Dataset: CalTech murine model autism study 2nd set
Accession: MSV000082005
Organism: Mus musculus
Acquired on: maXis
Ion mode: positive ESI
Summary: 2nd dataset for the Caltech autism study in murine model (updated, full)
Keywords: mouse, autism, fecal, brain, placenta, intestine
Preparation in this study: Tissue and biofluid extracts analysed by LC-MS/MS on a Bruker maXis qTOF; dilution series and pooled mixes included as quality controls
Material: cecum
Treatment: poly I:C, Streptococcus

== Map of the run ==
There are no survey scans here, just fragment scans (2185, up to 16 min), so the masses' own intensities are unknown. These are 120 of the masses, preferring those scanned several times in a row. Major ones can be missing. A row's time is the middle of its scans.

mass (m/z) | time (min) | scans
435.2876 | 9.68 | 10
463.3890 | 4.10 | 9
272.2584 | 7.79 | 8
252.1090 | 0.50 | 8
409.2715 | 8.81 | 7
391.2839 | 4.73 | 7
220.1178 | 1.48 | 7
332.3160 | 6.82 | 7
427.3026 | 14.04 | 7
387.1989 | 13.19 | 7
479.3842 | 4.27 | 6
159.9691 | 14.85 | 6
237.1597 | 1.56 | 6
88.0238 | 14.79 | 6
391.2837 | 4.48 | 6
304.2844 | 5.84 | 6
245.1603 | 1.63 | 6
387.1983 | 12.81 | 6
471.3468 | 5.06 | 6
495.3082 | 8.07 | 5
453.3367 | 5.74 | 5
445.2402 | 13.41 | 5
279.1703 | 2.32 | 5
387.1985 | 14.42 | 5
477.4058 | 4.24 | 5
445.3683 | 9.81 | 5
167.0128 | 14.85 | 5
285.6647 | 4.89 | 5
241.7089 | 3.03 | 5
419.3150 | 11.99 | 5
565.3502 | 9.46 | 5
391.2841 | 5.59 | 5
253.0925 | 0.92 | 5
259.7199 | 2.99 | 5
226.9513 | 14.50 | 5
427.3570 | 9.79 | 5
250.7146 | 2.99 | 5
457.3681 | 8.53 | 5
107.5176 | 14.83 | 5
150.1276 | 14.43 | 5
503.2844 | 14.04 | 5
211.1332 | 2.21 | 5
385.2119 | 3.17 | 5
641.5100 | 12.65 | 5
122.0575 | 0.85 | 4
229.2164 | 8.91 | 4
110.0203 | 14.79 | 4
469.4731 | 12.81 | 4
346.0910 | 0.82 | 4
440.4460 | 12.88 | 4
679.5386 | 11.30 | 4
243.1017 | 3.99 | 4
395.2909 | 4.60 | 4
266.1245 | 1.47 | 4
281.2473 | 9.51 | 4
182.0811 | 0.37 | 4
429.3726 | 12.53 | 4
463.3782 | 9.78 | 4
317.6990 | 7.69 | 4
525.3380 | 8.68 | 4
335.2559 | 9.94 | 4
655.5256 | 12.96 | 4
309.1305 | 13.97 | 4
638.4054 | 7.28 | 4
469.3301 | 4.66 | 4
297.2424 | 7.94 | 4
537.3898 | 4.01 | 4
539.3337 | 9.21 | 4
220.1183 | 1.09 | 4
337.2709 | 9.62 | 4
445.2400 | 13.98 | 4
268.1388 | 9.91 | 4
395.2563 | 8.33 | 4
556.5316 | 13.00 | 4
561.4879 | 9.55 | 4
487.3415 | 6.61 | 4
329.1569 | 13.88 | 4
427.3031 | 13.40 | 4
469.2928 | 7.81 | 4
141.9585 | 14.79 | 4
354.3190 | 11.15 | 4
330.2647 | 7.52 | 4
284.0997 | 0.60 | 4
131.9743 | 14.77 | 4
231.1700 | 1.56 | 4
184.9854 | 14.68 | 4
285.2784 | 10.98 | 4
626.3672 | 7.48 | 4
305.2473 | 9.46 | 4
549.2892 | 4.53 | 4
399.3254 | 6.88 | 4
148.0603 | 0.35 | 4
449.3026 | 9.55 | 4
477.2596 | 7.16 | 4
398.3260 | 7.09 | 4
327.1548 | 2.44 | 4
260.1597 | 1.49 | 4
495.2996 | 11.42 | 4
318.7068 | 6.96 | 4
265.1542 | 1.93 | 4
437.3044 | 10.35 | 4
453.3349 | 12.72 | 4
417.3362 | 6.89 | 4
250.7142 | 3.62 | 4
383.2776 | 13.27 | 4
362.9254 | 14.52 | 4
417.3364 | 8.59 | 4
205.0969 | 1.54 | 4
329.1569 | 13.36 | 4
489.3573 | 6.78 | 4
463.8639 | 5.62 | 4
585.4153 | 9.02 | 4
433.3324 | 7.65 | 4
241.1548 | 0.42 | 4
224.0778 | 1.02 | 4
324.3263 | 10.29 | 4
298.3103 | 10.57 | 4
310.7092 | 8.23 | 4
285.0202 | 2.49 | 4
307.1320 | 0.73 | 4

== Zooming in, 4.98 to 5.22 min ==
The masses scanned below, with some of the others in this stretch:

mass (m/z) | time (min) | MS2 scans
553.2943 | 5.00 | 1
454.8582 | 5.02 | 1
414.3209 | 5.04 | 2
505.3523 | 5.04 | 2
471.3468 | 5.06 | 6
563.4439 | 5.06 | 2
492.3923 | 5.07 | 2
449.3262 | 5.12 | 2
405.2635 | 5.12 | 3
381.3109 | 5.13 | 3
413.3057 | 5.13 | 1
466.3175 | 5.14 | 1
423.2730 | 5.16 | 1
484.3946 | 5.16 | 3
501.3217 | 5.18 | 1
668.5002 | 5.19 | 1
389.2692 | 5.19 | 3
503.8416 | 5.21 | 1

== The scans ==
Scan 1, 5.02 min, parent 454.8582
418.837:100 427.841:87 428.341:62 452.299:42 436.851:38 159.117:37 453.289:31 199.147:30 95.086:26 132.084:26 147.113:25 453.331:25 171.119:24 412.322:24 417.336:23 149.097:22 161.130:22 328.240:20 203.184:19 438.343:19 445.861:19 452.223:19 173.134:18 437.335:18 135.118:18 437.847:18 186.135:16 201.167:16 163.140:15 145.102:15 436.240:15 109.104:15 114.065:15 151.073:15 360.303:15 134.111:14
Losses from the precursor: 2 H2O to 418.837. Low-mass fragments fit 173.134 C13H17+, 159.117 C12H15+, 145.102 C11H13+, 135.118 C10H15+, 114.065 C4H8N3O+, 95.086 C7H11+. Formula: undetermined. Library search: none.

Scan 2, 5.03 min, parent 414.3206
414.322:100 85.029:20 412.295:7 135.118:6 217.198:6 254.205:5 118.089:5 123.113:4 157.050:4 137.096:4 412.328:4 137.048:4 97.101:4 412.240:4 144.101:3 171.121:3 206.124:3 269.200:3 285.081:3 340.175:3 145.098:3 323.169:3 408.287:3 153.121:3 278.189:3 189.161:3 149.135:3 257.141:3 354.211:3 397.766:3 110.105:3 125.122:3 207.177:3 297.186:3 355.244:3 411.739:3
Lipid: CAR 16:1;O (C23H43NO5, [M+H]+). Only the carbons, unsaturation and extra oxygens of the chain are known.
Assigned peaks:
  414.322 C23H44NO5+ precursor
  257.141 C13H21O5+
  157.050 C7H9O4+
  144.101 C7H14NO2+
  137.096 C9H13O+
  137.048 C7H7NO2+•
  135.118 C10H15+
  97.101 C7H13+
  85.029 C4H5O2+

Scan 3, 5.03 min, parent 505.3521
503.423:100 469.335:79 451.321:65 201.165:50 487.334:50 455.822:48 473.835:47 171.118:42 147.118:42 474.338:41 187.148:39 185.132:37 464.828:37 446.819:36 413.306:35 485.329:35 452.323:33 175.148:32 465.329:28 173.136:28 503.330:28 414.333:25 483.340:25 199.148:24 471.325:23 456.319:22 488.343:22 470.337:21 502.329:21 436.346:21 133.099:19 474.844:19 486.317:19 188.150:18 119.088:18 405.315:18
Ion formula C30H49O6+; adduct and structure open.

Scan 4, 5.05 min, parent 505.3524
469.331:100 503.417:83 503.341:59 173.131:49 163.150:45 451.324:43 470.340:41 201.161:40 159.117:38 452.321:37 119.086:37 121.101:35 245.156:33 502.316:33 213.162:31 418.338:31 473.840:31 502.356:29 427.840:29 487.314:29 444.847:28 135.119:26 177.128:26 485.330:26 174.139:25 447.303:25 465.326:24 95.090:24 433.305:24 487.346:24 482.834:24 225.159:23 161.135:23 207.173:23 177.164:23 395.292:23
Ion formula C30H49O6+; adduct and structure open.

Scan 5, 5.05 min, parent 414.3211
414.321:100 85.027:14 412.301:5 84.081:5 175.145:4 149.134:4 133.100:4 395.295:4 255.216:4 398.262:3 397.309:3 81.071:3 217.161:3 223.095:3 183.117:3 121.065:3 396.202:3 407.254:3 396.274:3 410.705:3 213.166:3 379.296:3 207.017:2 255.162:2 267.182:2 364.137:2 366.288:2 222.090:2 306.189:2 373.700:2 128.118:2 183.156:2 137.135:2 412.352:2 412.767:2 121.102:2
Ion formula probably C23H44NO5+. A better scan would help confirm this.

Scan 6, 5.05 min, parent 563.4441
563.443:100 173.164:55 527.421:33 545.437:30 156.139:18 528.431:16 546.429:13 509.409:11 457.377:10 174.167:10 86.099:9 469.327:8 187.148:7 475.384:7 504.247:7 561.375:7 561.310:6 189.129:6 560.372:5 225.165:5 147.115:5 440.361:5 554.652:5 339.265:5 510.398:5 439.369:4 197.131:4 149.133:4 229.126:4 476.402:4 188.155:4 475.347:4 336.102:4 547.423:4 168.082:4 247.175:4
Losses from the precursor: H2O to 545.437, 2 H2O to 527.421. Low-mass fragments fit 149.133 C11H17+. Formula: undetermined. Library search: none.

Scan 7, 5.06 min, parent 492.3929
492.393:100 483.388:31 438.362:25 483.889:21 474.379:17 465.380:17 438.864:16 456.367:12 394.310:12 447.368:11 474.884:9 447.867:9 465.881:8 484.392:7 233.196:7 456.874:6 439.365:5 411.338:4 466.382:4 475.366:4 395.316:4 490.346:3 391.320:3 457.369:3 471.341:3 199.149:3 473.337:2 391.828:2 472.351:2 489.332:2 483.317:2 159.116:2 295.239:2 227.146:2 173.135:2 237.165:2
Losses from the precursor: NH3 to 475.366, HCN to 465.380, 3 H2O to 438.362. Formula: undetermined. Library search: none.

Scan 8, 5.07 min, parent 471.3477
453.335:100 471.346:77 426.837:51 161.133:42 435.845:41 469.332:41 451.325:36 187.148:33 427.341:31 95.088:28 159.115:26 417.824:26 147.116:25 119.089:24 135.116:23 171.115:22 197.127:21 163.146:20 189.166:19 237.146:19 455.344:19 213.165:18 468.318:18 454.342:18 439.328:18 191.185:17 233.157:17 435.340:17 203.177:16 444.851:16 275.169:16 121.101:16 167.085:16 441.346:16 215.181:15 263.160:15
Ion formula C30H47O4+; adduct and structure open. Some main peaks are unassigned, so the spectrum may be mixed.

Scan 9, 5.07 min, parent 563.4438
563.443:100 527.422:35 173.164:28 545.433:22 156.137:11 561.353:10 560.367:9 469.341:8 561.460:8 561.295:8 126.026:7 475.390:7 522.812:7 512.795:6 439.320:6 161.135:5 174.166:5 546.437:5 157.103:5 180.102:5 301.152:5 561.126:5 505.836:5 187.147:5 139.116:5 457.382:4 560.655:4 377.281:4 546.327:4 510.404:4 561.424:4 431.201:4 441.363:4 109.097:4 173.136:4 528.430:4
Losses from the precursor: H2O to 545.433, 2 H2O to 527.422. Low-mass fragments fit 157.103 C12H13+. Formula: undetermined. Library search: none.

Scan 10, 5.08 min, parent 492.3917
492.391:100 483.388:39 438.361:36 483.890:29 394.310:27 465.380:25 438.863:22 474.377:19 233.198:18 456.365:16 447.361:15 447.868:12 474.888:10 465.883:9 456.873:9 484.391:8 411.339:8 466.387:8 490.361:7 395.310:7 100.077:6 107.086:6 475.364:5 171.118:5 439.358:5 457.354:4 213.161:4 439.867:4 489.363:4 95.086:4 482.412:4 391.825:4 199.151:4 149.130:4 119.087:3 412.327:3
Losses from the precursor: NH3 to 475.364, HCN to 465.380, H2O + NH3 to 457.354, 3 H2O to 438.361. Low-mass fragments fit 171.118 C13H15+, 119.087 C9H11+, 107.086 C8H11+, 100.077 C5H10NO+, 95.086 C7H11+. Formula: undetermined. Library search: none.

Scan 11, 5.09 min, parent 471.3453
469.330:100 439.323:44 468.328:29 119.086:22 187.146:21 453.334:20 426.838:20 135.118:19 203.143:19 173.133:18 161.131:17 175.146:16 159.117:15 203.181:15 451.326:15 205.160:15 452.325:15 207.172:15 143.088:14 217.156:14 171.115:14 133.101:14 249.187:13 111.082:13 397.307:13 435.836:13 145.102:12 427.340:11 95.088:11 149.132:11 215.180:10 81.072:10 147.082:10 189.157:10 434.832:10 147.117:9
Ion formula probably C30H47O4+.

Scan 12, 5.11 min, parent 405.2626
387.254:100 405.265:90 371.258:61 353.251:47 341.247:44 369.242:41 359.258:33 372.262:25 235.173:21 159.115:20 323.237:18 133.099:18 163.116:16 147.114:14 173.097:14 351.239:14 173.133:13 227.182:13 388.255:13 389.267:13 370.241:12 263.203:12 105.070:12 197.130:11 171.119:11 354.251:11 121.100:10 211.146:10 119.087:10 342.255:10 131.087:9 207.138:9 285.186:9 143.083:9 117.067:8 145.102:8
Ion formula C24H37O5+; adduct and structure open.

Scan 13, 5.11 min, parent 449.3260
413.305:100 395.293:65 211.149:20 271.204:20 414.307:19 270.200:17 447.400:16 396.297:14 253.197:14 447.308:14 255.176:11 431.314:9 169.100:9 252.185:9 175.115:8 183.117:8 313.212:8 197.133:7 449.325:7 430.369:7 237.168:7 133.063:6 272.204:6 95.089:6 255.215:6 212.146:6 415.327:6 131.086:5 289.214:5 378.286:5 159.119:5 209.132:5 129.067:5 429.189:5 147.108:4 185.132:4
Ion formula C27H45O5+; adduct and structure open.
Possible structures for C27H46O6 [M+H-H2O]+ (probability):
  CC(CCCC(C)C1C(O)CC2C3C(O)CC4CC(O)CCC4(C)C3CC(O)C21C)C(=O)O (0.10)
  other (0.90)
Assigned peaks:
  449.325 C27H45O5+ precursor
  431.314 C27H43O4+
  413.305 C27H41O3+
  395.293 C27H39O2+
  271.204 C19H27O+
  270.200 C19H26O+•
  237.168 C11H25O5+
  211.149 C16H19+
  209.132 C16H17+
  197.133 C15H17+
  185.132 C14H17+
  183.117 C14H15+
  131.086 C10H11+

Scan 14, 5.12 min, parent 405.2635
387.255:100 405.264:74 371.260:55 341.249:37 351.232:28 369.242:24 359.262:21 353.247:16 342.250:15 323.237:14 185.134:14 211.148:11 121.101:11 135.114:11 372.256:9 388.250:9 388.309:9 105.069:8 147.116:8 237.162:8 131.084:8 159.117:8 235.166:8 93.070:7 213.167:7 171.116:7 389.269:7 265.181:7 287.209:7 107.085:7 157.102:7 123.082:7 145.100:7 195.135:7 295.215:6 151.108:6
Ion C24H37O5+, likely [M+H]+ of C24H36O5; structure open.
Assigned peaks:
  405.264 C24H37O5+ precursor
  387.255 C24H35O4+
  369.242 C24H33O3+
  351.232 C24H31O2+
  341.249 C23H33O2+
  323.237 C23H31O+
  265.181 C16H25O3+
  211.148 C16H19+
  185.134 C14H17+
  171.116 C13H15+
  159.117 C12H15+
  157.102 C12H13+
  121.101 C9H13+
  107.085 C8H11+
  105.069 C8H9+
  93.070 C7H9+

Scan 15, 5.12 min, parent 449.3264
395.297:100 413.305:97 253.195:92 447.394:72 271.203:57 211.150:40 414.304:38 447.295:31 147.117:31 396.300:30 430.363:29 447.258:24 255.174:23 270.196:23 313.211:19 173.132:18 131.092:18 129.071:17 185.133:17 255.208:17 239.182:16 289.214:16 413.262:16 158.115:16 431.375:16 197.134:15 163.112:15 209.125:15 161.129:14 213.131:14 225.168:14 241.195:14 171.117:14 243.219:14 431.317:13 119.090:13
Ion formula C27H45O5+; adduct and structure open.

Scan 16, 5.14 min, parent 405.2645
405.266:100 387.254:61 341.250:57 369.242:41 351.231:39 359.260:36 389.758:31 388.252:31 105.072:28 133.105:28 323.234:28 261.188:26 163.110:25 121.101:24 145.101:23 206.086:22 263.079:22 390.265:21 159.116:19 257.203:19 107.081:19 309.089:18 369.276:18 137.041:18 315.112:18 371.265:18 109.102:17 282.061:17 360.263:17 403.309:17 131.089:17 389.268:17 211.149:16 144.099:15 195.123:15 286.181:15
Ion formula C24H37O5+; adduct and structure open.

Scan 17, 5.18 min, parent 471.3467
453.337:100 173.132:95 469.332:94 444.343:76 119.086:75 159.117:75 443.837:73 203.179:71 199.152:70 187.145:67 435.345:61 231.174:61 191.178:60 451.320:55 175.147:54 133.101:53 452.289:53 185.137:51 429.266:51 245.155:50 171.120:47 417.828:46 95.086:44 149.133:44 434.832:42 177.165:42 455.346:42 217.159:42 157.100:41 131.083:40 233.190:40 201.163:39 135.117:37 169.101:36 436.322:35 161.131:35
Ion formula C30H47O4+; adduct and structure open.

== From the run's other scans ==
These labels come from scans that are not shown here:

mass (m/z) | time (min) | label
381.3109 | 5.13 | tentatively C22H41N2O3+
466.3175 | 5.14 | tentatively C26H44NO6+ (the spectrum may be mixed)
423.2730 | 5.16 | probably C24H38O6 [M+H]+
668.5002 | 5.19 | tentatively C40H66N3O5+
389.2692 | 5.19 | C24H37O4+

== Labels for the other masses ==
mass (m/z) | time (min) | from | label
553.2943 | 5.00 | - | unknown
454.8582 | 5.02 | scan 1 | unknown
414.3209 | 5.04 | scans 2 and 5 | CAR 16:1;O, C23H43NO5 [M+H]+
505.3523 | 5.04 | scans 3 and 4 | probably C30H49O6+
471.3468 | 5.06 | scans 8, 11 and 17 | probably C30H47O4+ (the spectrum may be mixed)
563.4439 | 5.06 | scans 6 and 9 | unknown
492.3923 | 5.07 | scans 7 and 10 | unknown
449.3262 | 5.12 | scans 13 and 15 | C27H45O5+
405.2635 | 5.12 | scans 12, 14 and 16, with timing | probably [M+H-H2O]+ of the molecule that gives 423.2730 (C24H38O6)
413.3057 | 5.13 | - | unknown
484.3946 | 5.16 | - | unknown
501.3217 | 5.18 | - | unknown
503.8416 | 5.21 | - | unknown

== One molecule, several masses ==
- At 5.16 min, 2 masses probably come from one molecule, C24H38O6: 423.2730 [M+H]+ and 405.2635 [M+H-H2O]+.